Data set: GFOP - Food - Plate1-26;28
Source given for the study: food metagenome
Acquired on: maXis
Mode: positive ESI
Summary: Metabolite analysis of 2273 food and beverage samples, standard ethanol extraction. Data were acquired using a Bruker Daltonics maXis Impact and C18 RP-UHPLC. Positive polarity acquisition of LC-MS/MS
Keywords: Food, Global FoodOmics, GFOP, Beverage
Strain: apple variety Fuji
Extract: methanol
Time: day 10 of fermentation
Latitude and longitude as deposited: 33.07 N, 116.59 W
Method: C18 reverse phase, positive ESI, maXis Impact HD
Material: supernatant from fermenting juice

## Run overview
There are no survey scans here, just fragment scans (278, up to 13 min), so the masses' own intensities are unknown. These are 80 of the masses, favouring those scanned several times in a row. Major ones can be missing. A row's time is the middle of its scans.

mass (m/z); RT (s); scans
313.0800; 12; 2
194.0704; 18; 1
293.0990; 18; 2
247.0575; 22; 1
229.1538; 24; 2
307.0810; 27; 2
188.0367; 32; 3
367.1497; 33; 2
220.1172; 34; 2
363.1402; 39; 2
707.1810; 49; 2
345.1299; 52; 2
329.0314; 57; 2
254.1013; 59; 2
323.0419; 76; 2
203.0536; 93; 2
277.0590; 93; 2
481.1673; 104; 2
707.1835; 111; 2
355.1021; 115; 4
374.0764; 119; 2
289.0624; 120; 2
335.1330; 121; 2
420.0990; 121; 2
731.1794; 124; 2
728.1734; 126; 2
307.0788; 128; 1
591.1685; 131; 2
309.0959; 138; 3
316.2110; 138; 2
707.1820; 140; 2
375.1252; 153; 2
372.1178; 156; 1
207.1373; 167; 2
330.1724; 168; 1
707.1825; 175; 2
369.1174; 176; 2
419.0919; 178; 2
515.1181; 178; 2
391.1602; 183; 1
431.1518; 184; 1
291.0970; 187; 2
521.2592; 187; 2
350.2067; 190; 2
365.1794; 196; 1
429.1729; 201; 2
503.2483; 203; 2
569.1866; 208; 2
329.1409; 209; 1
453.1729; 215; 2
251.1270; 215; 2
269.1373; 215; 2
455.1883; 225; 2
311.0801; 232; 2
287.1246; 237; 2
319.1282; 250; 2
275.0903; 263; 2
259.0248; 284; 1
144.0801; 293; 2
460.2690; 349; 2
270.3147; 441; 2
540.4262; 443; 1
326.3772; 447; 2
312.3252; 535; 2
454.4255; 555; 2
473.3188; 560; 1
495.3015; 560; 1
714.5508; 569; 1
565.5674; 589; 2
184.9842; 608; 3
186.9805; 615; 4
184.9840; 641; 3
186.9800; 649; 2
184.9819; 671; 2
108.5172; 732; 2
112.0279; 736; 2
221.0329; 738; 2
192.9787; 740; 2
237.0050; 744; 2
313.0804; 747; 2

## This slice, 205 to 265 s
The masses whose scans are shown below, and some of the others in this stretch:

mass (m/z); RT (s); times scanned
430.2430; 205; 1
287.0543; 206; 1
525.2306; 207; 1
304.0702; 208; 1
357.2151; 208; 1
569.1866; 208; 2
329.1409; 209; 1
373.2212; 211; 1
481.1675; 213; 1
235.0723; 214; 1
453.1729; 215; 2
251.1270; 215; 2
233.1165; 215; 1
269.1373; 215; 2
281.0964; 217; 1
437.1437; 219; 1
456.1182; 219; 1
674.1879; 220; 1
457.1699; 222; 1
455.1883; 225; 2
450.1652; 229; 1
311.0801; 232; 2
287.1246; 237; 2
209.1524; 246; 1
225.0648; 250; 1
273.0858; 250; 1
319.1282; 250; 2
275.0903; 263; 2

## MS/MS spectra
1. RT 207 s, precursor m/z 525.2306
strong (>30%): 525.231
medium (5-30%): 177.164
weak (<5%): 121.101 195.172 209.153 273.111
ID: Likely formula C24H38O11 ([M+Na]+, ion C24H38NaO11+). Another ion of the same compound would help confirm this. (p = 0.91).
Peak assignments:
- 121.101 = C9H13+
- 195.172 = C13H23O+
- 209.153 = C13H21O2+
- 273.111 = C16H17O4+
- 525.231 = C24H38NaO11+ precursor

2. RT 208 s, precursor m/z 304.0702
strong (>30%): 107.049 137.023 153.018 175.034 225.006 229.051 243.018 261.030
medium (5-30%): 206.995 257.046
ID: Small ions: 107.049 C7H7O+.

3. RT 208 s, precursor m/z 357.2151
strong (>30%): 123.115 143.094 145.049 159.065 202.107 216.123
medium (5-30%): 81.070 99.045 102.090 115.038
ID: Probably not a sample metabolite as such: magnesium adduct ion, MgC17H34N2O2Cl+. (p = 0.51)

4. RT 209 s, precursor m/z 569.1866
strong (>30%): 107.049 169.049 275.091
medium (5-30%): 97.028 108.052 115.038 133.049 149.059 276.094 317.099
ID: Likely formula C26H32O14 ([M+H]+, ion C26H33O14+). (p = 1.00). Class: Flavonoids.
Peak assignments:
- 97.028 = C5H5O2+
- 107.049 = C7H7O+
- 115.038 = C5H7O3+
- 133.049 = C5H9O4+
- 149.059 = C9H9O2+
- 169.049 = C8H9O4+
- 275.091 = C15H15O5+
- 317.099 = C17H17O6+

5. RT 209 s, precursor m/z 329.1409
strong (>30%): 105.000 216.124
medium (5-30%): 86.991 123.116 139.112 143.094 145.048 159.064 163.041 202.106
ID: Small ions: 139.112 C9H15O+, 123.116 C9H15+.

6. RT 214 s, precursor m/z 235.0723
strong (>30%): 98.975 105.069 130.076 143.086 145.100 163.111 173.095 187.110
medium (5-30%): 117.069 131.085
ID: Small ions: 143.086 C11H11+, 131.085 C10H11+, 117.069 C9H9+, 105.069 C8H9+.

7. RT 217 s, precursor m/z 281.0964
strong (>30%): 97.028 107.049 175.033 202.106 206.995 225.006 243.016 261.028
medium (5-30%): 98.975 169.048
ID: Small ions: 107.049 C7H7O+.

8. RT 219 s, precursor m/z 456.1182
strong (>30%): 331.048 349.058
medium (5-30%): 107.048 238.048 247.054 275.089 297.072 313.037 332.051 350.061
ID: Unassigned.

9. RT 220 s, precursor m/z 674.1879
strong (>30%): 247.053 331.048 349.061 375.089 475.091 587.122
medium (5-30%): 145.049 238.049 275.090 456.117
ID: Not annotated.

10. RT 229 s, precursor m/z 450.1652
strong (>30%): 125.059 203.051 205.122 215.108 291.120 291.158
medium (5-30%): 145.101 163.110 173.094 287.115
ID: Small ions: 145.101 C11H13+, 125.059 C7H9O2+.

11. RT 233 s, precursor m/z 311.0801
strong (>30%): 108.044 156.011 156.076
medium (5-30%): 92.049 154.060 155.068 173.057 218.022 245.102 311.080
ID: Likely Sulfadimethoxine, COc1cc(NS(=O)(=O)c2ccc(N)cc2)nc(OC)n1 (C12H14N4O4S, [M+H]+). (p = 0.79).
Peak assignments:
- 92.049 = C6H6N+ (piece *c1ccc(N)cc1)
- 108.044 = C6H6NO+
- 154.060 = C6H8N3O2+ (piece *Nc1cc(OC)nc(OC)n1)
- 156.011 = C6H6NO2S+ (piece *S(=O)(=O)c1ccc(N)cc1)
- 156.076 = C6H10N3O2+ (piece *Nc1cc(OC)nc(OC)n1)
- 218.022 = C6H8N3O4S+ (piece *S(=O)(=O)Nc1cc(OC)nc(OC)n1)
- 245.102 = C12H13N4O2+ (H2O2S lost)
- 311.080 = C12H15N4O4S+ precursor
Possible structures for C12H14N4O4S [M+H]+ (probability):
- Sulfadimethoxine, COc1cc(NS(=O)(=O)c2ccc(N)cc2)nc(OC)n1: 79%
- sulphamoprine, COc1cc(OC)nc(NS(=O)(=O)c2ccc(N)cc2)n1: 9%
- Sulfadoxine, COc1ncnc(NS(=O)(=O)c2ccc(N)cc2)c1OC: 5%
- something else: 7%

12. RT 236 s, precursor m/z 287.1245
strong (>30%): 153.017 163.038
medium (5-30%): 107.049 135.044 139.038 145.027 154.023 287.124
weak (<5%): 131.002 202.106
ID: Probably not a sample metabolite as such: calcium adduct ion, CaC9H24N2O4Na+. (p = 0.50)

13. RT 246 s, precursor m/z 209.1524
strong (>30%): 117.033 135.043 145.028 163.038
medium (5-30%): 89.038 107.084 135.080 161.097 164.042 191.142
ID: Likely formula C13H20O2 ([M+H]+, ion C13H21O2+). Some main peaks are unassigned, so the spectrum may be mixed.

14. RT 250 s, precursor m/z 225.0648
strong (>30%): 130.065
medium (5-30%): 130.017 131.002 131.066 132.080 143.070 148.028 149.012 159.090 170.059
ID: Small ions: 143.070 C7H11O3+, 130.065 C9H8N+. Possible markers: 130.065 (indole methylene). Tentative formulas, best first: C13H9N2O2+, score 0.16.

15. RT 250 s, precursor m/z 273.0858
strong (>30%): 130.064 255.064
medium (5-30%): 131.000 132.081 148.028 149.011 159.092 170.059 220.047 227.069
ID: Small ions: 132.081 C9H10N+, 130.064 C9H8N+. Possible markers: 130.064 (indole methylene).

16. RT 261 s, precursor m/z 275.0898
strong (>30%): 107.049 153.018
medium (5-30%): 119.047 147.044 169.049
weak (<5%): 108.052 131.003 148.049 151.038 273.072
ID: [M+H]+ of C15H14O5; probably phloretin, O=C(CCc1ccc(O)cc1)c1c(O)cc(O)cc1O or a near isomer. (p = 0.74). Class: Linear 1,3-diarylpropanoids.
Peak assignments:
- 107.049 = C7H7O+
- 147.044 = C9H7O2+
- 153.018 = C7H5O4+
- 169.049 = C8H9O4+
Possible structures for C15H14O5 [M+H]+ (probability):
- phloretin, O=C(CCc1ccc(O)cc1)c1c(O)cc(O)cc1O: 43%
- something else: 57%

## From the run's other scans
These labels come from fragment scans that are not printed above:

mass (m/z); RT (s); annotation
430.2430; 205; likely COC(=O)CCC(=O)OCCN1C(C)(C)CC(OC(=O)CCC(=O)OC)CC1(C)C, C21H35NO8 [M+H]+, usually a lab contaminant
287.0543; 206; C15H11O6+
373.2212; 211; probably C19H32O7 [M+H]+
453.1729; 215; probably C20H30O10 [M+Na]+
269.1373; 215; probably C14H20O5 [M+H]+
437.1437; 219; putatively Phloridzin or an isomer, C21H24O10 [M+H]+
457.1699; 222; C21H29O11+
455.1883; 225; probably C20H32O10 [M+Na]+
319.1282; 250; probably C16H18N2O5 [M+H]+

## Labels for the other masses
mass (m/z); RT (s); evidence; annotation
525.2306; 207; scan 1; probably C24H38O11 [M+Na]+
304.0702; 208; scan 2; unlabelled
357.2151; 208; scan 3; probably a magnesium adduct ion
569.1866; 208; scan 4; probably C26H32O14 [M+H]+
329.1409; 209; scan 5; unlabelled
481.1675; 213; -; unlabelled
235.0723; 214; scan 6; unlabelled
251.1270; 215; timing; probably [M+H-H2O]+ of the molecule that gives 269.1373 (C14H20O5)
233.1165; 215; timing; probably [M+H-2H2O]+ of the molecule that gives 269.1373 (C14H20O5)
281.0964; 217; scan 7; unlabelled
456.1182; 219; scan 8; unlabelled
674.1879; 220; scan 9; unlabelled
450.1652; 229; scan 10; unlabelled
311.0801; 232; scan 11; likely Sulfadimethoxine, C12H14N4O4S [M+H]+, often an added standard
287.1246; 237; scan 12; probably a calcium adduct ion
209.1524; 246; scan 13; probably C13H20O2 [M+H]+ (the spectrum may be mixed)
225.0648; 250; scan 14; unlabelled
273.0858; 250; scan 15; unlabelled
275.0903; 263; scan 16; likely phloretin or an isomer, C15H14O5 [M+H]+

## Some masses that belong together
- At 215 s, 3 masses probably come from one molecule, C14H20O5: 269.1373 [M+H]+, 251.1270 [M+H-H2O]+ and 233.1165 [M+H-2H2O]+.